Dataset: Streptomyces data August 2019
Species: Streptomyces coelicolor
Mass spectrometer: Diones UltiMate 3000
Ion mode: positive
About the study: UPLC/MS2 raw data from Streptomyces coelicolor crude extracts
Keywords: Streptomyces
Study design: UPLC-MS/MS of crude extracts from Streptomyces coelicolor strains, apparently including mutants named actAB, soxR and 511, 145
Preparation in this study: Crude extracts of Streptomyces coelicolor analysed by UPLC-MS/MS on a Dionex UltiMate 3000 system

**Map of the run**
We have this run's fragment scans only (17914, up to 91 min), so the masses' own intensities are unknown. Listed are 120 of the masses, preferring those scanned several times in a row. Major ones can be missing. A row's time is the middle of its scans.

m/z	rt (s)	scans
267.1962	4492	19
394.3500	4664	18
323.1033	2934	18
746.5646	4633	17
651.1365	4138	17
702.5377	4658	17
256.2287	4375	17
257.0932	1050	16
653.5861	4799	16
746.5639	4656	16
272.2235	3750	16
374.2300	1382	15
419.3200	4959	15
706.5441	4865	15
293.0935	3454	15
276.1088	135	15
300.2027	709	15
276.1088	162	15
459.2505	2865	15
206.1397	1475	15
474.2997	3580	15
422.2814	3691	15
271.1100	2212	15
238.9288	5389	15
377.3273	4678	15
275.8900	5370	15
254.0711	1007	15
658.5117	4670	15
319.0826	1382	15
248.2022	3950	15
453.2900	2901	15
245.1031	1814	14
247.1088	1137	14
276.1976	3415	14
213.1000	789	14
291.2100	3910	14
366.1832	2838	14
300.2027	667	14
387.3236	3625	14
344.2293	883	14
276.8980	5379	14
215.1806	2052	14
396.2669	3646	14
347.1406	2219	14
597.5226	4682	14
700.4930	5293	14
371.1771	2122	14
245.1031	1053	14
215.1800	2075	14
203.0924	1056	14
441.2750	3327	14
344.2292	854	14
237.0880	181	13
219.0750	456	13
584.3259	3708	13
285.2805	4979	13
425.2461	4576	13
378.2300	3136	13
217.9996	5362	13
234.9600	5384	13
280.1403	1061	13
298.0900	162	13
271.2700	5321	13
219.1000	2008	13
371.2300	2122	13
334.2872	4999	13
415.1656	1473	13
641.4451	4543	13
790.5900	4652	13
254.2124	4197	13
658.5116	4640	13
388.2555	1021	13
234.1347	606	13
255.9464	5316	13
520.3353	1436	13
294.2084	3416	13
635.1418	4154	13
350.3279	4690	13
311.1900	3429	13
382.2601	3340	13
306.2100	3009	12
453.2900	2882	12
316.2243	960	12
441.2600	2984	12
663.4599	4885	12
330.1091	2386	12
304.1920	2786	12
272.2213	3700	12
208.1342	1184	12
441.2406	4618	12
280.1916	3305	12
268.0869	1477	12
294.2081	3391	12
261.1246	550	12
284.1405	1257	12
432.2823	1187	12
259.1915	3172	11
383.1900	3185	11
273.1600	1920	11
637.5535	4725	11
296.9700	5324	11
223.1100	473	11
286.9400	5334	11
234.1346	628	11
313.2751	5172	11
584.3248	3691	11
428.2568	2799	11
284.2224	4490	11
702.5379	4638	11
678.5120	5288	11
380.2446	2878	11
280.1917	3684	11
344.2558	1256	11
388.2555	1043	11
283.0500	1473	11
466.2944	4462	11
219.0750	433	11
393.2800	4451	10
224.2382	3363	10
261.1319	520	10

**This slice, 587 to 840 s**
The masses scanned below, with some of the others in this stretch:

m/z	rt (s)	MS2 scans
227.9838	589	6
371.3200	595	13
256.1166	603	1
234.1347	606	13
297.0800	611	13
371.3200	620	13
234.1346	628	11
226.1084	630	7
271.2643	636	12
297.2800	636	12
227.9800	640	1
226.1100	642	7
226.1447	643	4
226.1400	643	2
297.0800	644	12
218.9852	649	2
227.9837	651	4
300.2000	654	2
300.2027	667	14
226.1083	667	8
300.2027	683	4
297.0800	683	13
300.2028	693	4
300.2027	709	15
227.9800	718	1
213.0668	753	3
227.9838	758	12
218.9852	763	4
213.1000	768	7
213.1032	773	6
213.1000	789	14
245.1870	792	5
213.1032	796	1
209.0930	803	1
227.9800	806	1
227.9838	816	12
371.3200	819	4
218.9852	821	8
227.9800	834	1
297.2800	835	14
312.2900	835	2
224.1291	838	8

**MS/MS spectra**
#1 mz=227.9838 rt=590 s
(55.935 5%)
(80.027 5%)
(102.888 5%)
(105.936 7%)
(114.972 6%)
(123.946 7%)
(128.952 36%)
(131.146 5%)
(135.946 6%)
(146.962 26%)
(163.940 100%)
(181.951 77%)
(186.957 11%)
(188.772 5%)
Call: Reads as inorganic or metal-containing ion.

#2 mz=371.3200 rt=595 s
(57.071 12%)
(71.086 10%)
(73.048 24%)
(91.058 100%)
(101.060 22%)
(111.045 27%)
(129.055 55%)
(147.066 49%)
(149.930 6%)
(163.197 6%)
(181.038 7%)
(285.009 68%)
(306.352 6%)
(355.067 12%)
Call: Fragments with one fitting formula: 111.045 C6H7O2+, 101.060 C5H9O2+, 71.086 C5H11+. No confident formula. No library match.

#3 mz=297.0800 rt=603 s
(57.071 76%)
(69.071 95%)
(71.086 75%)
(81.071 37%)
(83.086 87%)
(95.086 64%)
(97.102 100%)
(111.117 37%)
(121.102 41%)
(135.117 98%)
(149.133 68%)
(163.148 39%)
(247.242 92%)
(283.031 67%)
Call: Fragments with one fitting formula: 121.102 C9H13+, 111.117 C8H15+, 97.102 C7H13+, 95.086 C7H11+, 83.086 C6H11+, 81.071 C6H9+, 71.086 C5H11+, 69.071 C5H9+. No confident formula. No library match.

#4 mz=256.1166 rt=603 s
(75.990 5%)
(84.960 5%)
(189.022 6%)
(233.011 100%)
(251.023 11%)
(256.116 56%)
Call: Composition C10H19NNaO5+; not identified further. Another ion of the same compound would help confirm this. Some main peaks are unassigned, so the spectrum may be mixed.

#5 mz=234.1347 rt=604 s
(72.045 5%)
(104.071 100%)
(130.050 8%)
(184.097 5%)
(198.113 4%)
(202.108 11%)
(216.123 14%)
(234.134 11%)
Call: [M+H]+ of C10H19NO5; best candidate, uncertain: Methyl pantothenate, COC(=O)CCNC(=O)C(O)C(C)(C)CO. Class: Carboxylic acids and derivatives.
Chance of each structure for C10H19NO5 [M+H]+: 63% Methyl pantothenate, COC(=O)CCNC(=O)C(O)C(C)(C)CO; 37% not listed
Peaks: 72.045: C3H6NO+; 104.071: C4H10NO2+; 130.050: C5H8NO3+; 184.097: C9H14NO3+; 198.113: C10H16NO3+ loss of 2 H2O; 202.108: C9H16NO4+ loss of CH4O; 234.134: precursor

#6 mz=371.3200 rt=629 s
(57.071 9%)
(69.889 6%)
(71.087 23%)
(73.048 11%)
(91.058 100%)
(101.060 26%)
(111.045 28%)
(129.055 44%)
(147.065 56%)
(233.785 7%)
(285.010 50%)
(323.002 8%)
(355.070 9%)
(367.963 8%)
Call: Fragments with one fitting formula: 111.045 C6H7O2+, 101.060 C5H9O2+. No confident formula. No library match.

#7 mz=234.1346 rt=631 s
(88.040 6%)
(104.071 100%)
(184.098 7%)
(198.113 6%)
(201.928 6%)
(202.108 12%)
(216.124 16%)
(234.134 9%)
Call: [M+H]+ of C10H19NO5; best candidate, uncertain: Methyl pantothenate, COC(=O)CCNC(=O)C(O)C(C)(C)CO. Class: Carboxylic acids and derivatives.
Chance of each structure for C10H19NO5 [M+H]+: 67% Methyl pantothenate, COC(=O)CCNC(=O)C(O)C(C)(C)CO; 33% not listed
Peaks: 88.040: C3H6NO2+; 104.071: C4H10NO2+; 184.098: C9H14NO3+; 198.113: C10H16NO3+ loss of 2 H2O; 202.108: C9H16NO4+ loss of CH4O; 216.124: C10H18NO4+ loss of H2O; 234.134: precursor

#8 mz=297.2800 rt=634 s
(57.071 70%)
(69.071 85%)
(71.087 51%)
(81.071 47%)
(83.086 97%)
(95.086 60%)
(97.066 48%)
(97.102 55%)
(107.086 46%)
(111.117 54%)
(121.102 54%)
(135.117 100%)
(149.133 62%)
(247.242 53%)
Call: Tentatively the lipid FA 18:1 methyl ester (C19H36O2, [M+H]+).
Peaks: 57.071: C4H9+; 69.071: C5H9+; 71.087: C5H11+; 81.071: C6H9+; 83.086: C6H11+; 95.086: C7H11+; 97.066: C6H9O+; 97.102: C7H13+; 107.086: C8H11+; 111.117: C8H15+; 121.102: C9H13+; 135.117: C10H15+; 149.133: C11H17+

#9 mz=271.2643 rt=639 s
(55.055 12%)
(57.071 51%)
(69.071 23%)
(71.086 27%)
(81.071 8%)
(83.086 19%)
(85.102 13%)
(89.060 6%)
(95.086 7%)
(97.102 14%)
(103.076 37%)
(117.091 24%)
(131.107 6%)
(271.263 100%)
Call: Fragments with one fitting formula: 117.091 C6H13O2+, 103.076 C5H11O2+, 97.102 C7H13+, 89.060 C4H9O2+, 85.102 C6H13+, 83.086 C6H11+, 71.086 C5H11+, 69.071 C5H9+. No confident formula. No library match.

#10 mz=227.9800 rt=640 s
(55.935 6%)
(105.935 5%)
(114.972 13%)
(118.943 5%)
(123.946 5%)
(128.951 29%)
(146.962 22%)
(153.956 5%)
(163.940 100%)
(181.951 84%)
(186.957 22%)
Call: Reads as inorganic or metal-containing ion.

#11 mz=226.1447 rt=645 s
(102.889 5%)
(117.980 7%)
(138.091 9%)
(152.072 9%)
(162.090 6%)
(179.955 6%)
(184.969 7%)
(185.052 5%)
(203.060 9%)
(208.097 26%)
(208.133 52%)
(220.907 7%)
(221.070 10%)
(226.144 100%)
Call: Composition C12H20NO3+; not identified further. A better scan would help confirm this.

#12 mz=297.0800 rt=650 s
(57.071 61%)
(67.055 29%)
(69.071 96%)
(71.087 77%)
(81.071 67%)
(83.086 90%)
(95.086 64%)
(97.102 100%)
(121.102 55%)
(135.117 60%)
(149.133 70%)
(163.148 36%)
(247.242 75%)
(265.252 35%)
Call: Fragments with one fitting formula: 135.117 C10H15+, 121.102 C9H13+, 97.102 C7H13+, 95.086 C7H11+, 83.086 C6H11+, 81.071 C6H9+, 67.055 C5H7+. No confident formula. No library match.

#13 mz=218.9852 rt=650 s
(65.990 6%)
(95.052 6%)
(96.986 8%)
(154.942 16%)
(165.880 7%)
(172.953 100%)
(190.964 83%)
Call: Reads as inorganic or metal-containing ion.

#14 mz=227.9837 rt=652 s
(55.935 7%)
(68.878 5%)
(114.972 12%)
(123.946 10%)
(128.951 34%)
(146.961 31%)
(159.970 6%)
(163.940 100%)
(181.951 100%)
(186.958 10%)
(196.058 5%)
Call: Reads as inorganic or metal-containing ion.

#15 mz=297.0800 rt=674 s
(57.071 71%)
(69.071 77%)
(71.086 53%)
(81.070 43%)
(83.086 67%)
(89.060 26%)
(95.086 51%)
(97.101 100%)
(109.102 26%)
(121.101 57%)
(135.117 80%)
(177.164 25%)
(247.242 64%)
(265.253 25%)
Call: Ranked ion formulas (unconfirmed): C14H17O5S+, score 0.63. The first would be C14H16O5S as [M+H]+. Under C14H17O5S+: fragment formulas: 135.117 C10H15+, 121.101 C9H13+, 109.102 C8H13+, 97.101 C7H13+, 95.086 C7H11+, 89.060 C4H9O2+, 83.086 C6H11+, 81.070 C6H9+, 71.086 C5H11+, 69.071 C5H9+, 57.071 C4H9+. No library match.

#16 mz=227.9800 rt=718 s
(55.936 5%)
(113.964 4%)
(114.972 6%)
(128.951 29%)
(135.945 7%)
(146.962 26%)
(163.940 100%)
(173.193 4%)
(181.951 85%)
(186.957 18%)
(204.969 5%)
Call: Reads as inorganic or metal-containing ion.

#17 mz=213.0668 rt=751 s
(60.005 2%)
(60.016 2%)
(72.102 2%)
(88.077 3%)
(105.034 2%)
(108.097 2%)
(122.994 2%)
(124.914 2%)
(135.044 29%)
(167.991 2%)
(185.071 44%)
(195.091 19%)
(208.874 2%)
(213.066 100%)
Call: C12H9N2O2+; most likely C12H8N2O2 as [M+H]+. No structure assigned. A better scan would help confirm this.
Peaks: 105.034: C7H5O+; 135.044: C8H7O2+ loss of C4H2N2; 185.071: C11H9N2O+ loss of CO; 213.066: precursor

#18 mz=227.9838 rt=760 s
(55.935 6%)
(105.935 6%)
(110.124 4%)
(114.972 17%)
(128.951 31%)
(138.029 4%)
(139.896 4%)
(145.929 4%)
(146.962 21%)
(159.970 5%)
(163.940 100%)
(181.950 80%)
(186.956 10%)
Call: Reads as inorganic or metal-containing ion.

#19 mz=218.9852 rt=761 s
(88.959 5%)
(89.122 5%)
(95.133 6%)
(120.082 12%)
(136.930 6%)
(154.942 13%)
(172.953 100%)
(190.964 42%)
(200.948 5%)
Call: Reads as inorganic or metal-containing ion.

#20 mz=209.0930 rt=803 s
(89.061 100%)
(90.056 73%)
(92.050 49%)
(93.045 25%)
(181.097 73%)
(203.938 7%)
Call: [M+H]+ of C10H12N2O3; best candidate, uncertain: 2-[(N-phenylcarbamoyl)amino]propanoic acid, CC(NC(=O)Nc1ccccc1)C(=O)O.
Chance of each structure for C10H12N2O3 [M+H]+: 51% 2-[(N-phenylcarbamoyl)amino]propanoic acid, CC(NC(=O)Nc1ccccc1)C(=O)O; 5% 3-(phenylcarbamoylamino)propanoic acid, O=C(O)CCNC(=O)Nc1ccccc1; 44% not listed
Peaks: 89.061: C4H9O2+; 90.056: C3H8NO2+; 92.050: C6H6N+; 93.045: C5H5N2+; 181.097: C9H13N2O2+ loss of CO

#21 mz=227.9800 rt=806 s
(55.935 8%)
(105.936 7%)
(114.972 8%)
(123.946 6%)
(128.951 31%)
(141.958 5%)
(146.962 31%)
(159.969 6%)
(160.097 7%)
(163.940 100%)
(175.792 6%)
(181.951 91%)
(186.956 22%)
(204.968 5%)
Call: Reads as inorganic or metal-containing ion.

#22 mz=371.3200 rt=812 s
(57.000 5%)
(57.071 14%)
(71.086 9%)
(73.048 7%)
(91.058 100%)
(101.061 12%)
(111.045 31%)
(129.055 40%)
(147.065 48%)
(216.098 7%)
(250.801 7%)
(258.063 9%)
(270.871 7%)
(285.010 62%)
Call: Fragments with one fitting formula: 129.055 C6H9O3+, 111.045 C6H7O2+, 101.061 C5H9O2+, 71.086 C5H11+. No confident formula. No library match.

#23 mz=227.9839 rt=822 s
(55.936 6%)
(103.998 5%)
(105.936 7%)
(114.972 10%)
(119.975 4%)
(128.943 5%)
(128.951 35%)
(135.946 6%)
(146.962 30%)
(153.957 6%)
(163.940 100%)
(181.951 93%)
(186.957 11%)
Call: Reads as inorganic or metal-containing ion.

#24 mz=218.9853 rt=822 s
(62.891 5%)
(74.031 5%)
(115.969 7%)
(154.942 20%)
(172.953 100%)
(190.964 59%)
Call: Reads as inorganic or metal-containing ion.

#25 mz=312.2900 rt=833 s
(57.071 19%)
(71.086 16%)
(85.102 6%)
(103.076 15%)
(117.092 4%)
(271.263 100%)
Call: Best ion formula, uncertain: C19H38NO2+.

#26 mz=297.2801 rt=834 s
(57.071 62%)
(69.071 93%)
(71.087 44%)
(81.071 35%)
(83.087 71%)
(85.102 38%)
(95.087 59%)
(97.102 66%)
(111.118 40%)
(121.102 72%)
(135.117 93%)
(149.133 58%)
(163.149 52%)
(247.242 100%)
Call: Composition C19H37O2+; not identified further. Class: Fatty Acyls.
Peaks: 57.071: C4H9+; 69.071: C5H9+; 71.087: C5H11+; 81.071: C6H9+; 83.087: C6H11+; 85.102: C6H13+; 95.087: C7H11+; 97.102: C7H13+; 111.118: C8H15+; 121.102: C9H13+; 135.117: C10H15+; 149.133: C11H17+; 163.149: C12H19+

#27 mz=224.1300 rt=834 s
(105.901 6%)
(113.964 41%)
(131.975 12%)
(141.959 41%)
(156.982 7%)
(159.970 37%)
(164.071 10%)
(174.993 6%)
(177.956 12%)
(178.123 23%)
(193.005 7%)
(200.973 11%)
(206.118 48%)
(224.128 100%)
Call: Best ion formula, uncertain: C12H18NO3+.

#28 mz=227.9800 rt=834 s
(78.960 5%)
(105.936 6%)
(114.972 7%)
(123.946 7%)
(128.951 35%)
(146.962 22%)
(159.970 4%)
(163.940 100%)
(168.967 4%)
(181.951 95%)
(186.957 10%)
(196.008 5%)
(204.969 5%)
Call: Reads as inorganic or metal-containing ion.

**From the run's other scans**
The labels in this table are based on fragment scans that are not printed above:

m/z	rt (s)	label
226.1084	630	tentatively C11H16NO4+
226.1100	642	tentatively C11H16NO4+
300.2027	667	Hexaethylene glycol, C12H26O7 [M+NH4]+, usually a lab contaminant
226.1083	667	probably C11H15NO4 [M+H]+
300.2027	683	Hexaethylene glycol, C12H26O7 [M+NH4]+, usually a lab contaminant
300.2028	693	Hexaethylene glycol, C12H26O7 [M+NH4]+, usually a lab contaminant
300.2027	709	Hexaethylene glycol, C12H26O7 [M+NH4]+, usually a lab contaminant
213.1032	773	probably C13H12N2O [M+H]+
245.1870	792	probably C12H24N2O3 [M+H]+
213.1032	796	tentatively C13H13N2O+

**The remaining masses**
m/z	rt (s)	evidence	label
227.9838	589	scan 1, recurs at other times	probably an inorganic or metal-containing ion (perhaps background, or a peak's tail)
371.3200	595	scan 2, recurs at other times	no label (perhaps background, or a peak's tail)
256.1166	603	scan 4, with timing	probably [M+Na]+ of the molecule that gives 234.1347 (tentatively Methyl pantothenate)
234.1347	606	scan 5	tentatively Methyl pantothenate, C10H19NO5 [M+H]+
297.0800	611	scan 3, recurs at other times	no label (perhaps background, or a peak's tail)
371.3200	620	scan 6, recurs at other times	no label (perhaps background, or a peak's tail)
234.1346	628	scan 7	tentatively Methyl pantothenate, C10H19NO5 [M+H]+
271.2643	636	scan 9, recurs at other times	no label (perhaps background, or a peak's tail)
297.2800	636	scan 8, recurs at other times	tentatively FA 18:1 methyl ester, C19H36O2 [M+H]+ (perhaps background, or a peak's tail)
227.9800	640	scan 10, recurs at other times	probably an inorganic or metal-containing ion (perhaps background, or a peak's tail)
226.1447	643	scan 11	probably C12H20NO3+
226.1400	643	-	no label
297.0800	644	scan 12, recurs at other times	no label (perhaps background, or a peak's tail)
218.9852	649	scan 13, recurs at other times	probably an inorganic or metal-containing ion (perhaps background, or a peak's tail)
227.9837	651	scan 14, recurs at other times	probably an inorganic or metal-containing ion (perhaps background, or a peak's tail)
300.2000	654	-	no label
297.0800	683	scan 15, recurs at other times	no label (perhaps background, or a peak's tail)
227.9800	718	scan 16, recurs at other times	probably an inorganic or metal-containing ion (perhaps background, or a peak's tail)
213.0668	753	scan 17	probably C12H8N2O2 [M+H]+
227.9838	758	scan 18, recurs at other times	probably an inorganic or metal-containing ion (perhaps background, or a peak's tail)
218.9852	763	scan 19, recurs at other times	probably an inorganic or metal-containing ion (perhaps background, or a peak's tail)
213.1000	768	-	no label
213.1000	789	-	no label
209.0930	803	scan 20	tentatively 2-[(N-phenylcarbamoyl)amino]propanoic acid, C10H12N2O3 [M+H]+
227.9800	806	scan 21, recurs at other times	probably an inorganic or metal-containing ion (perhaps background, or a peak's tail)
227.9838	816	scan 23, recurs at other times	probably an inorganic or metal-containing ion (perhaps background, or a peak's tail)
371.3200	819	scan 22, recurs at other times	no label (perhaps background, or a peak's tail)
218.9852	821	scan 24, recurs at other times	probably an inorganic or metal-containing ion (perhaps background, or a peak's tail)
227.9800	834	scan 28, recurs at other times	probably an inorganic or metal-containing ion (perhaps background, or a peak's tail)
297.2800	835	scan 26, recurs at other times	C19H37O2+ (perhaps background, or a peak's tail)
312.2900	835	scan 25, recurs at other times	tentatively C19H38NO2+ (perhaps background, or a peak's tail)
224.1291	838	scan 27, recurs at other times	tentatively C12H18NO3+ (perhaps background, or a peak's tail)

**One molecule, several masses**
- At 606 s, 2 masses probably come from one molecule, tentatively Methyl pantothenate (C10H19NO5): 234.1347 [M+H]+ and 256.1166 [M+Na]+.